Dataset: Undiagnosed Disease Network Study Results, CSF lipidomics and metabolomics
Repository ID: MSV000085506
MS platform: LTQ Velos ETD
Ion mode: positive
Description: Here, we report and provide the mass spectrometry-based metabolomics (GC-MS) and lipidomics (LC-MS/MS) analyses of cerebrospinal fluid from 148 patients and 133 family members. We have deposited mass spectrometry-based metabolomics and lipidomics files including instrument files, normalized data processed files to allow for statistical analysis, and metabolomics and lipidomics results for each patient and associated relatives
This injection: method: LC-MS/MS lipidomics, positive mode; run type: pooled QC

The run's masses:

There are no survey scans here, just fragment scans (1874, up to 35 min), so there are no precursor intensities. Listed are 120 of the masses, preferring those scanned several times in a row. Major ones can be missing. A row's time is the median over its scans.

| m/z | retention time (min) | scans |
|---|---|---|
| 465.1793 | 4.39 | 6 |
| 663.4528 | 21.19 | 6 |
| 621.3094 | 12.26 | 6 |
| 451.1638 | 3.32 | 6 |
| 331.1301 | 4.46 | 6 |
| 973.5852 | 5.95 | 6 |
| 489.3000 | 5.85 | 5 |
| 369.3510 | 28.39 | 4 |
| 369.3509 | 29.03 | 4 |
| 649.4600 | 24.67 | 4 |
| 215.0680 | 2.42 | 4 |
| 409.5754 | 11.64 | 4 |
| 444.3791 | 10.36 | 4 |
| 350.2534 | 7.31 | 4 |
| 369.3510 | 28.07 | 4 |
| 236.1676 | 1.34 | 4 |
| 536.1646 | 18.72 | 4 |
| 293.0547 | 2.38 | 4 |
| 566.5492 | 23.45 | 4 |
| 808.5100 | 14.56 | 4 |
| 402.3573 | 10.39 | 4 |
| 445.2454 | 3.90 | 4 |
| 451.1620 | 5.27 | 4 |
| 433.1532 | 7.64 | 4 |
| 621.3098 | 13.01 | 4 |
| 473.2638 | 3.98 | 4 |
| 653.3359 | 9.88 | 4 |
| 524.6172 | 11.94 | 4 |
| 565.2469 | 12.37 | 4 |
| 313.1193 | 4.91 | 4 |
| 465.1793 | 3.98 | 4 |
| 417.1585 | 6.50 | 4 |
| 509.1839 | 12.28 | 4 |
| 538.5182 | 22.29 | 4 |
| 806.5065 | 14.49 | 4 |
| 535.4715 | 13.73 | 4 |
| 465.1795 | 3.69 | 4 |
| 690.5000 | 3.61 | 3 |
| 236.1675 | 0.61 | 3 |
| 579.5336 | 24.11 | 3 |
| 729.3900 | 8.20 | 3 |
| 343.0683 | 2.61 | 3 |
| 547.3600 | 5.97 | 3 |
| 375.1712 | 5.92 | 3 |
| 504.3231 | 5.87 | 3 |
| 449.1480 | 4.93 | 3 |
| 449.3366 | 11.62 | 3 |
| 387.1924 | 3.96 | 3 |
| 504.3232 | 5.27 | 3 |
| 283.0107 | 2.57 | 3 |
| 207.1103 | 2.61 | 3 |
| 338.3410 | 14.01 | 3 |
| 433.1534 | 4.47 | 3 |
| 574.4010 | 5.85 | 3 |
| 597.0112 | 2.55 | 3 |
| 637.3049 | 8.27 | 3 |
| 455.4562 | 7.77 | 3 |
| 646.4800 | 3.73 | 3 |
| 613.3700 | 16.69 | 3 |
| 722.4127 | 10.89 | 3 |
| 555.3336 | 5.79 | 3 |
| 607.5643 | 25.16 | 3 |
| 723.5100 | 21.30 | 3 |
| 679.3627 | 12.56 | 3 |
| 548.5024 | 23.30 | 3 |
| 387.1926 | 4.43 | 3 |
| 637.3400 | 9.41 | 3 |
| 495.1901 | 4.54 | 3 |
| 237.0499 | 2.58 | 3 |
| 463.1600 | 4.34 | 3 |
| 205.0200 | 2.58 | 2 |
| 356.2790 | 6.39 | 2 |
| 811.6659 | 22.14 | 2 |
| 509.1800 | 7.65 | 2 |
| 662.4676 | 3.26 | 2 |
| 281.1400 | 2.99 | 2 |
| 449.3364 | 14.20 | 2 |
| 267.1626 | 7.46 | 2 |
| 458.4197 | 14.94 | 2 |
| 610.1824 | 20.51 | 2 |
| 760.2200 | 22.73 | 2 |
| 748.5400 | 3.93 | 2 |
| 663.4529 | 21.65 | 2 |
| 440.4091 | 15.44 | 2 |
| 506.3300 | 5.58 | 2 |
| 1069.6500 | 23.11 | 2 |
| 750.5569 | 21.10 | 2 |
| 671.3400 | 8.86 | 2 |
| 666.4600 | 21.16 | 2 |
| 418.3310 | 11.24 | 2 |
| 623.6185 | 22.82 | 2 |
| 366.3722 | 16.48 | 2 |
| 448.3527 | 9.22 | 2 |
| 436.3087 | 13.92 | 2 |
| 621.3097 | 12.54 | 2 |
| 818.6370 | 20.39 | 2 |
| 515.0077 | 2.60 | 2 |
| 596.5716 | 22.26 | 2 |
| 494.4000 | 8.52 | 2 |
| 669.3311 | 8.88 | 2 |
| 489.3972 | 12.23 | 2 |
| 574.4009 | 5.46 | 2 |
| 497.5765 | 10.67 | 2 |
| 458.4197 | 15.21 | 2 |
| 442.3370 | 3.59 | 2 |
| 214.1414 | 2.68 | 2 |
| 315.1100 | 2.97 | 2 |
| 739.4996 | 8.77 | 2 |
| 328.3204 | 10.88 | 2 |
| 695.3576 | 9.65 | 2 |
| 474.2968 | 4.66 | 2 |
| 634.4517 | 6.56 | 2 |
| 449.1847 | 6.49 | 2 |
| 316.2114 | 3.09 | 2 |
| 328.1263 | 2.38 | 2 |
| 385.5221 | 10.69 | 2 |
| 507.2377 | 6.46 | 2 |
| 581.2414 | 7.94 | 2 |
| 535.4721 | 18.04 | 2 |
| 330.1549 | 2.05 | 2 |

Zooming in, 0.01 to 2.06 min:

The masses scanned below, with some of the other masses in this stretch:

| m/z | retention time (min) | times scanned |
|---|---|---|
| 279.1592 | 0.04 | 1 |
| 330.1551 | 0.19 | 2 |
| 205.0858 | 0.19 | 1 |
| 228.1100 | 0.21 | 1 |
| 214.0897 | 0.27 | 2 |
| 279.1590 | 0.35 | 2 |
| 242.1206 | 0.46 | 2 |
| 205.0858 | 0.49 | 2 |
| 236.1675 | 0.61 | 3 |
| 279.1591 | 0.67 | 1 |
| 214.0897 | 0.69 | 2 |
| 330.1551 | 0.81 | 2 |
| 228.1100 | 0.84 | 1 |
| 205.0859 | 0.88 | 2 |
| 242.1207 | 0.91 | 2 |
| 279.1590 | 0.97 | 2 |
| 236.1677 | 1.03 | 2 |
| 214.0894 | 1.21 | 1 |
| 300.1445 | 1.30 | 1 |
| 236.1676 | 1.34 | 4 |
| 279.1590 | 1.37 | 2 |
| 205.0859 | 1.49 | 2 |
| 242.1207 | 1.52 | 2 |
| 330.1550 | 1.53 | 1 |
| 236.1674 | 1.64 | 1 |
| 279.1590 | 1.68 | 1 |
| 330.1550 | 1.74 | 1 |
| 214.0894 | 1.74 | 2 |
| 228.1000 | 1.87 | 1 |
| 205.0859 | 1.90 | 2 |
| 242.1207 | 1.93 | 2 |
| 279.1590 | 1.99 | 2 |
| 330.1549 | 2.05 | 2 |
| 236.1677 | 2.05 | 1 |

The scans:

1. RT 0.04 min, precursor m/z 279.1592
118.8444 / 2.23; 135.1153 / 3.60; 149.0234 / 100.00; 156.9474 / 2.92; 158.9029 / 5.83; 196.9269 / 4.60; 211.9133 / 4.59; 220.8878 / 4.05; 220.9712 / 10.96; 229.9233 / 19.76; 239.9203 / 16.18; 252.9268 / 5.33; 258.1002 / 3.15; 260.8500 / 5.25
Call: C16H23O4+; most likely C16H22O4 as [M+H]+. No structure assigned. Class: Benzene and substituted derivatives. A better scan would help confirm this.
Candidates for C16H22O4 [M+H]+, with the chance of each: Octyl hydrogen phthalate, CCCCCCCCOC(=O)c1ccccc1C(=O)O (0.29); Diisobutyl phthalate, CC(C)COC(=O)c1ccccc1C(=O)OCC(C)C (0.05); Dibutyl phthalate, CCCCOC(=O)c1ccccc1C(=O)OCCCC (0.04); not listed (0.62)
Assigned peaks: 149.0234 C8H5O3+

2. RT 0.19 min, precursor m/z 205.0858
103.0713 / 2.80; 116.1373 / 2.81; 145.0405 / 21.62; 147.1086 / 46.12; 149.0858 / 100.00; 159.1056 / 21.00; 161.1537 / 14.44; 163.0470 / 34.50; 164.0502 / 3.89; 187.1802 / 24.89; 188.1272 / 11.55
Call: Ion formula probably C12H13O3+. A better scan would help confirm this. Some main peaks are unassigned, so the spectrum may be mixed.

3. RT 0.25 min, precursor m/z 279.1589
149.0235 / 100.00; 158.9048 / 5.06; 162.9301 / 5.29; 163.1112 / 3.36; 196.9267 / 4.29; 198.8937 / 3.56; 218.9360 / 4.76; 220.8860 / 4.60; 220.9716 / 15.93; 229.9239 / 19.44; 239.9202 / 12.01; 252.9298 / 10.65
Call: Composition C16H23O4+; not identified further. A better scan would help confirm this.
Assigned peaks: 149.0235 C8H5O3+

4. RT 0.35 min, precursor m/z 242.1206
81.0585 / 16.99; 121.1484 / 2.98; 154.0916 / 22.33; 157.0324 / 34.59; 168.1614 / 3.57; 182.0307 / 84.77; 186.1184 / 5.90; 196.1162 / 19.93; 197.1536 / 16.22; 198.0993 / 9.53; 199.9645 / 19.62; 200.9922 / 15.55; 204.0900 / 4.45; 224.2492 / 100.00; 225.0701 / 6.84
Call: Ion formula probably C12H20NO2S+. A better scan would help confirm this. Some main peaks are unassigned, so the spectrum may be mixed.

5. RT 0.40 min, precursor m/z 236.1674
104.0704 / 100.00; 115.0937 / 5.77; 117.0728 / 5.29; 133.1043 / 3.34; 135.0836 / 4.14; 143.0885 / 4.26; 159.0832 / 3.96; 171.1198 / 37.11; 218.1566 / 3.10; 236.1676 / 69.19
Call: Candidate ion formulas, none certain: C11H26NO2S+, score 0.77. The first would be C11H25NO2S as [M+H]+. Under C11H26NO2S+: peaks explained: 171.1198 C10H19S+, 143.0885 C8H15S+, 135.0836 C6H15OS+, 117.0728 C6H13S+, 104.0704 C4H10NO2+.

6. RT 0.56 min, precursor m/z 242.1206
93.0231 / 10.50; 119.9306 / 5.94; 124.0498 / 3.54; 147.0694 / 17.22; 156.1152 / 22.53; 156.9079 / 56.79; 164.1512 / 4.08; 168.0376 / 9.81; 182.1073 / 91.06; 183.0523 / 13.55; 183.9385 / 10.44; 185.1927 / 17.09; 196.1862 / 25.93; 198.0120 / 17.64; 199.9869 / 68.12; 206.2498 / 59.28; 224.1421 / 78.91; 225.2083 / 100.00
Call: Ion formula probably C12H20NO2S+. A better scan would help confirm this. Some main peaks are unassigned, so the spectrum may be mixed.

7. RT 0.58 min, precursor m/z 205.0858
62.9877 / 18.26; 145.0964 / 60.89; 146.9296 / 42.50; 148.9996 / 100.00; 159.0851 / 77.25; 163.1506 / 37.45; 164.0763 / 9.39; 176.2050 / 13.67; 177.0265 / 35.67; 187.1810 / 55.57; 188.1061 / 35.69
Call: Ion formula probably C12H13O3+. A better scan would help confirm this. Some main peaks are unassigned, so the spectrum may be mixed.

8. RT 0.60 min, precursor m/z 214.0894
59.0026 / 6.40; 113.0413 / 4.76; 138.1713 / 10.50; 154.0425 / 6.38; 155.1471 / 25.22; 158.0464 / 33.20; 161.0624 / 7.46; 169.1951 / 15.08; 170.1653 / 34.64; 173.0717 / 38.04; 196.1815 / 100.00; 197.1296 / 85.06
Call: Ion formula probably C10H16NO2S+. A better scan would help confirm this. Some main peaks are unassigned, so the spectrum may be mixed.

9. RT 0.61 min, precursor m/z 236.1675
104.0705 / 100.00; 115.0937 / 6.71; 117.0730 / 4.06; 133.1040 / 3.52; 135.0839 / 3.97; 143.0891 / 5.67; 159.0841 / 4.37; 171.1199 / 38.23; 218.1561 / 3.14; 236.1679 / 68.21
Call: Candidate ion formulas, none certain: C11H26NO2S+, score 0.77. The first would be C11H25NO2S as [M+H]+. Under C11H26NO2S+: fragment formulas: 171.1199 C10H19S+, 159.0841 C8H15OS+, 143.0891 C8H15S+, 117.0730 C6H13S+, 104.0705 C4H10NO2+.

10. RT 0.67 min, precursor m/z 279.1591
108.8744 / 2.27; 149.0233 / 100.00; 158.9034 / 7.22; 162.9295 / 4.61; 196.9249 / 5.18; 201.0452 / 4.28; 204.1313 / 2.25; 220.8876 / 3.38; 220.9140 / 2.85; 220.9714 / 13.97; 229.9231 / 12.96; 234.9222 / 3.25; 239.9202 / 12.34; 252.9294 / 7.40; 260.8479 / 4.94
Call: C16H23O4+; most likely C16H22O4 as [M+H]+. No structure assigned. A better scan would help confirm this.
Assigned peaks: 149.0233 C8H5O3+

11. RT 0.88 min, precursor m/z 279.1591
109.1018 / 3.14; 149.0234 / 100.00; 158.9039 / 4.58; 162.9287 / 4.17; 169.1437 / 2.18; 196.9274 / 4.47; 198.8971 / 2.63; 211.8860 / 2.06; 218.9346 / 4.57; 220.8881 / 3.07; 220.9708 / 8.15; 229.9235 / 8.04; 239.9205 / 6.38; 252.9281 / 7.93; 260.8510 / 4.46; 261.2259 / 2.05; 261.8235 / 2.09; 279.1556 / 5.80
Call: C16H23O4+; most likely C16H22O4 as [M+H]+. No structure assigned. Class: Benzene and substituted derivatives. A better scan would help confirm this.
Assigned peaks: 149.0234 C8H5O3+

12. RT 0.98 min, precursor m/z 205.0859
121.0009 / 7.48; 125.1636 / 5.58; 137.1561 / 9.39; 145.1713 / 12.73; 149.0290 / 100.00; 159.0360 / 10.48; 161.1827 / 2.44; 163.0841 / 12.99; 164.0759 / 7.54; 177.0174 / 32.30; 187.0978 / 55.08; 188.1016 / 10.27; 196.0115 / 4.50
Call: Ion formula probably C12H13O3+. A better scan would help confirm this. Some main peaks are unassigned, so the spectrum may be mixed.

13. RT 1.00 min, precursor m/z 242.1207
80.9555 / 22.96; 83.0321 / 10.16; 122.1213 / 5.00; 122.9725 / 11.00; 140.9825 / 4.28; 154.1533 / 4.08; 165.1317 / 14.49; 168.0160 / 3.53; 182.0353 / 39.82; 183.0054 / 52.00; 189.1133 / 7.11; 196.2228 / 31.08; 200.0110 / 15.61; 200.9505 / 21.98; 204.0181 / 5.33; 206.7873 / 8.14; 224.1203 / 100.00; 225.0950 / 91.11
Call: Ion formula probably C12H20NO2S+. Some main peaks are unassigned, so the spectrum may be mixed.

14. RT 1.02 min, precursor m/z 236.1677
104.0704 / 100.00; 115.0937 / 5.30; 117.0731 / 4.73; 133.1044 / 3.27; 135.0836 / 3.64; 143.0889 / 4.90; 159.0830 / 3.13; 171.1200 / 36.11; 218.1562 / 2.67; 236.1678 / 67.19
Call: Candidate ion formulas, none certain: C11H26NO2S+, score 0.81. The first would be C11H25NO2S as [M+H]+. Under C11H26NO2S+: fragments: 171.1200 C10H19S+, 143.0889 C8H15S+, 117.0731 C6H13S+, 104.0704 C4H10NO2+.

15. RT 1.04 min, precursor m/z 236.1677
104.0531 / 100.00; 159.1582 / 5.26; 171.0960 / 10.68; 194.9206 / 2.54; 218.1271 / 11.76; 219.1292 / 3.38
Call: Candidate ion formulas, none certain: C11H26NO2S+, score 0.19.

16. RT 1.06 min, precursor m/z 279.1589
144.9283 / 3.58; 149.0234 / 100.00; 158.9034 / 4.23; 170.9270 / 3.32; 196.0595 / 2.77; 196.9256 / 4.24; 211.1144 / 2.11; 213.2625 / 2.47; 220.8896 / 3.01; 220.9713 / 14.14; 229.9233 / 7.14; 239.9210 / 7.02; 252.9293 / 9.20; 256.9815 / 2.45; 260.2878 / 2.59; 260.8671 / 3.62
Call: Composition C16H23O4+; not identified further. Class: Benzene and substituted derivatives. A better scan would help confirm this.
Assigned peaks: 149.0234 C8H5O3+

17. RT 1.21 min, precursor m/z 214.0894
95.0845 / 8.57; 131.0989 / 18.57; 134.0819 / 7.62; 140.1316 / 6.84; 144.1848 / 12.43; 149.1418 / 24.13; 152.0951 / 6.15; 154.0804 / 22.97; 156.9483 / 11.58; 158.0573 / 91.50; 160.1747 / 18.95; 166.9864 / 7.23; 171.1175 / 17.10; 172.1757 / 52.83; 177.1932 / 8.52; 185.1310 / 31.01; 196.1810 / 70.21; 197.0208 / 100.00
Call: Unknown.

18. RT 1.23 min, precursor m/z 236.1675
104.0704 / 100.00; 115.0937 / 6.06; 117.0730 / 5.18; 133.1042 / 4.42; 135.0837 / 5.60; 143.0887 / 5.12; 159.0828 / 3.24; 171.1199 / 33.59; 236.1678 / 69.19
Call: Candidate ion formulas, none certain: C11H26NO2S+, score 0.72. The first would be C11H25NO2S as [M+H]+. Under C11H26NO2S+: assigned product ions: 171.1199 C10H19S+, 143.0887 C8H15S+, 135.0837 C6H15OS+, 133.1042 C7H17S+, 117.0730 C6H13S+, 104.0704 C4H10NO2+.

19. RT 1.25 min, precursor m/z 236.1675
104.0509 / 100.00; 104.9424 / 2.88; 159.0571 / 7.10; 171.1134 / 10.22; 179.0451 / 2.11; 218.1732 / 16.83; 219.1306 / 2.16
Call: Low-mass fragments fit 104.0509 C7H6N+. Candidate ion formulas, none certain: C11H26NO2S+, score 0.20.

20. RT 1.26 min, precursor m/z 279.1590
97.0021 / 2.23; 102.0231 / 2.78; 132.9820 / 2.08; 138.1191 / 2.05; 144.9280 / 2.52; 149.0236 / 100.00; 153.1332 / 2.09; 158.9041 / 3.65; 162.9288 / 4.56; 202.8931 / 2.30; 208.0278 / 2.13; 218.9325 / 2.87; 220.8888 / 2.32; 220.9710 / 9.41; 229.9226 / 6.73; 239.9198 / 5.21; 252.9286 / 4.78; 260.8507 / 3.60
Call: C16H23O4+; most likely C16H22O4 as [M+H]+. No structure assigned. Class: Benzene and substituted derivatives. A better scan would help confirm this.
Candidates for C16H22O4 [M+H]+, with the chance of each: Dibutyl phthalate, CCCCOC(=O)c1ccccc1C(=O)OCCCC (0.09); Diisobutyl phthalate, CC(C)COC(=O)c1ccccc1C(=O)OCC(C)C (0.03); not listed (0.88)
Assigned peaks: 149.0236 C8H5O3+

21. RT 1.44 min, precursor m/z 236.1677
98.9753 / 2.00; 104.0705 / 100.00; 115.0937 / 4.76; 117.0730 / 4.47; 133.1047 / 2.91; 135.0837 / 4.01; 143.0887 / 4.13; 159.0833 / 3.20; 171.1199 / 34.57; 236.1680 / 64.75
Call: Candidate ion formulas, none certain: C11H26NO2S+, score 0.82. The first would be C11H25NO2S as [M+H]+. Under C11H26NO2S+: assigned ions: 171.1199 C10H19S+, 143.0887 C8H15S+, 135.0837 C6H15OS+, 117.0730 C6H13S+, 104.0705 C4H10NO2+.

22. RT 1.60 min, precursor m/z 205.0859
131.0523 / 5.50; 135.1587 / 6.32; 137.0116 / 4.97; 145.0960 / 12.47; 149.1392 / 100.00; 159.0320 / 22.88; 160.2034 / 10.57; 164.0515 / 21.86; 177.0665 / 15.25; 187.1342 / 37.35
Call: Ion formula probably C12H13O3+. A better scan would help confirm this. Some main peaks are unassigned, so the spectrum may be mixed.

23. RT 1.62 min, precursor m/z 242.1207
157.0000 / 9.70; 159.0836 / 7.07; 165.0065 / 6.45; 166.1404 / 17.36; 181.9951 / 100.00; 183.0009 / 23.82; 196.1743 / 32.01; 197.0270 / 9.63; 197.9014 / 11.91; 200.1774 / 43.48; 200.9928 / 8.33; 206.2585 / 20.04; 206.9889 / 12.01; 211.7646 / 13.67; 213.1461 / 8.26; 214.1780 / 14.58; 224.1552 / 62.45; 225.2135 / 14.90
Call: Ion formula probably C12H20NO2S+. A better scan would help confirm this. Some main peaks are unassigned, so the spectrum may be mixed.

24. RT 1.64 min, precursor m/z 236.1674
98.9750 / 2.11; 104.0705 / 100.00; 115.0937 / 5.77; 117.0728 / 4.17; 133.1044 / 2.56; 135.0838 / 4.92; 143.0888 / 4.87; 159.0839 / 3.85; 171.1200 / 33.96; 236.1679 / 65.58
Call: Candidate ion formulas, none certain: C11H26NO2S+, score 0.76. The first would be C11H25NO2S as [M+H]+. Under C11H26NO2S+: assigned product ions: 171.1200 C10H19S+, 143.0888 C8H15S+, 135.0838 C6H15OS+, 117.0728 C6H13S+, 104.0705 C4H10NO2+.

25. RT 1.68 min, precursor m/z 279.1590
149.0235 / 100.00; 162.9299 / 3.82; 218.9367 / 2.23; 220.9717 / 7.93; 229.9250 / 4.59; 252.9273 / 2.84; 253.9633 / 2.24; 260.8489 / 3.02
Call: C16H23O4+; most likely C16H22O4 as [M+H]+. No structure assigned. Class: Benzene and substituted derivatives. A better scan would help confirm this.
Candidates for C16H22O4 [M+H]+, with the chance of each: Dibutyl phthalate, CCCCOC(=O)c1ccccc1C(=O)OCCCC (0.26); Diisobutyl phthalate, CC(C)COC(=O)c1ccccc1C(=O)OCC(C)C (0.05); Octyl hydrogen phthalate, CCCCCCCCOC(=O)c1ccccc1C(=O)O (0.05); Butyl isobutyl phthalate, CCCCOC(=O)c1ccccc1C(=O)OCC(C)C (0.03); not listed (0.61)
Assigned peaks: 149.0235 C8H5O3+

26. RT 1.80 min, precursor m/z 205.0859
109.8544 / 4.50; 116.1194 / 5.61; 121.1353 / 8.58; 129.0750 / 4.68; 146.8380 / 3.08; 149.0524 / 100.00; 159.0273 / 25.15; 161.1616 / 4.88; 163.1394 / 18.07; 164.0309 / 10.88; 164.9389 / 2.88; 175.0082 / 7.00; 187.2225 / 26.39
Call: Ion formula probably C12H13O3+. A better scan would help confirm this. Some main peaks are unassigned, so the spectrum may be mixed.

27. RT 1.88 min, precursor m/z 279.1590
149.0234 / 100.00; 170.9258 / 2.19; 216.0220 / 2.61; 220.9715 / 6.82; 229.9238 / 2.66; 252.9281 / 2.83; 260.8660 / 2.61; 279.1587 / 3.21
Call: C16H23O4+; most likely C16H22O4 as [M+H]+. No structure assigned. Class: Benzene and substituted derivatives. A better scan would help confirm this.
Assigned peaks: 279.1587 C16H23O4+ precursor; 149.0234 C8H5O3+

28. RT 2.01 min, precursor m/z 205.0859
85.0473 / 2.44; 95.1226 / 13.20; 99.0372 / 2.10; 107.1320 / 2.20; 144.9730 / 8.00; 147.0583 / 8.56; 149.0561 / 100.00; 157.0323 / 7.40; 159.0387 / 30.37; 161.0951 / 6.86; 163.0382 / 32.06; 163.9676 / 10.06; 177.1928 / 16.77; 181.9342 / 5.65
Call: Ion formula probably C12H13O3+. A better scan would help confirm this. Some main peaks are unassigned, so the spectrum may be mixed.

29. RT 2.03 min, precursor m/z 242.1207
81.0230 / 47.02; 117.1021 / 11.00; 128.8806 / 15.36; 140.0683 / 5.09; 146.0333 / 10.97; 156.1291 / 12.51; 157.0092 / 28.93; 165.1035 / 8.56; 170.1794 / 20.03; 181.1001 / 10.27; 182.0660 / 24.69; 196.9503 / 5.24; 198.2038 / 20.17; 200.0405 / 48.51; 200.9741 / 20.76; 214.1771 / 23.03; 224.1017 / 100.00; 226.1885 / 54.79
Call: Ion formula probably C12H20NO2S+. A better scan would help confirm this. Some main peaks are unassigned, so the spectrum may be mixed.

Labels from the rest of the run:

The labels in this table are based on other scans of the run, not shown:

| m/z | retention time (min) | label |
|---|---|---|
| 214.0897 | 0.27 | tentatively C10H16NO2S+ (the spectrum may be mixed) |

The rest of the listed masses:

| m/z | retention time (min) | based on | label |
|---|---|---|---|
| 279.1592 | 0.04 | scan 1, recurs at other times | probably C16H22O4 [M+H]+ (perhaps background, or a peak's tail) |
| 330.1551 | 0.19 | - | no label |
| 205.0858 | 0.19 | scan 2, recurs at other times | tentatively C12H13O3+ (the spectrum may be mixed) (perhaps background, or a peak's tail) |
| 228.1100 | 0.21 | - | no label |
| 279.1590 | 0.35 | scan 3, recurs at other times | probably C16H23O4+ (perhaps background, or a peak's tail) |
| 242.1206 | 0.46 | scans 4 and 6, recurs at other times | tentatively C12H20NO2S+ (the spectrum may be mixed) (perhaps background, or a peak's tail) |
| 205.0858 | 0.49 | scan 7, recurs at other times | tentatively C12H13O3+ (the spectrum may be mixed) (perhaps background, or a peak's tail) |
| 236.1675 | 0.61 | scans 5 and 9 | no label |
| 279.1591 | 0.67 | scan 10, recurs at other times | probably C16H22O4 [M+H]+ (perhaps background, or a peak's tail) |
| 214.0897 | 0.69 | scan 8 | tentatively C10H16NO2S+ (the spectrum may be mixed) |
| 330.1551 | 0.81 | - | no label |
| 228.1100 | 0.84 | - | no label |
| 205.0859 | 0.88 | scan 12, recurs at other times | tentatively C12H13O3+ (the spectrum may be mixed) (perhaps background, or a peak's tail) |
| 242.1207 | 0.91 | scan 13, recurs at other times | tentatively C12H20NO2S+ (the spectrum may be mixed) (perhaps background, or a peak's tail) |
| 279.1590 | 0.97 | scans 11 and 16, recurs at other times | probably C16H22O4 [M+H]+ (perhaps background, or a peak's tail) |
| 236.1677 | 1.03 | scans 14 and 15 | no label |
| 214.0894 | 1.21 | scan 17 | no label |
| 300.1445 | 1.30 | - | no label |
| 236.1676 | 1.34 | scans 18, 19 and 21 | no label |
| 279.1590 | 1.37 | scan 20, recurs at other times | probably C16H22O4 [M+H]+ (perhaps background, or a peak's tail) |
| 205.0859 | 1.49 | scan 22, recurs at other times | tentatively C12H13O3+ (the spectrum may be mixed) (perhaps background, or a peak's tail) |
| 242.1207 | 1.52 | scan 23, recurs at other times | tentatively C12H20NO2S+ (the spectrum may be mixed) (perhaps background, or a peak's tail) |
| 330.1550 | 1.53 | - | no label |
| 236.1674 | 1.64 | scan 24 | no label |
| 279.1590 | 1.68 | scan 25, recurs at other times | probably C16H22O4 [M+H]+ (perhaps background, or a peak's tail) |
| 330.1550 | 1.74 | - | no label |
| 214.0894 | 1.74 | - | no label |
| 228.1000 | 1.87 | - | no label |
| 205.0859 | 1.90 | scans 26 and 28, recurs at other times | tentatively C12H13O3+ (the spectrum may be mixed) (perhaps background, or a peak's tail) |
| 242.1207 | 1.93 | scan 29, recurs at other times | tentatively C12H20NO2S+ (the spectrum may be mixed) (perhaps background, or a peak's tail) |
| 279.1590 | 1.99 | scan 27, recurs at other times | probably C16H22O4 [M+H]+ (perhaps background, or a peak's tail) |
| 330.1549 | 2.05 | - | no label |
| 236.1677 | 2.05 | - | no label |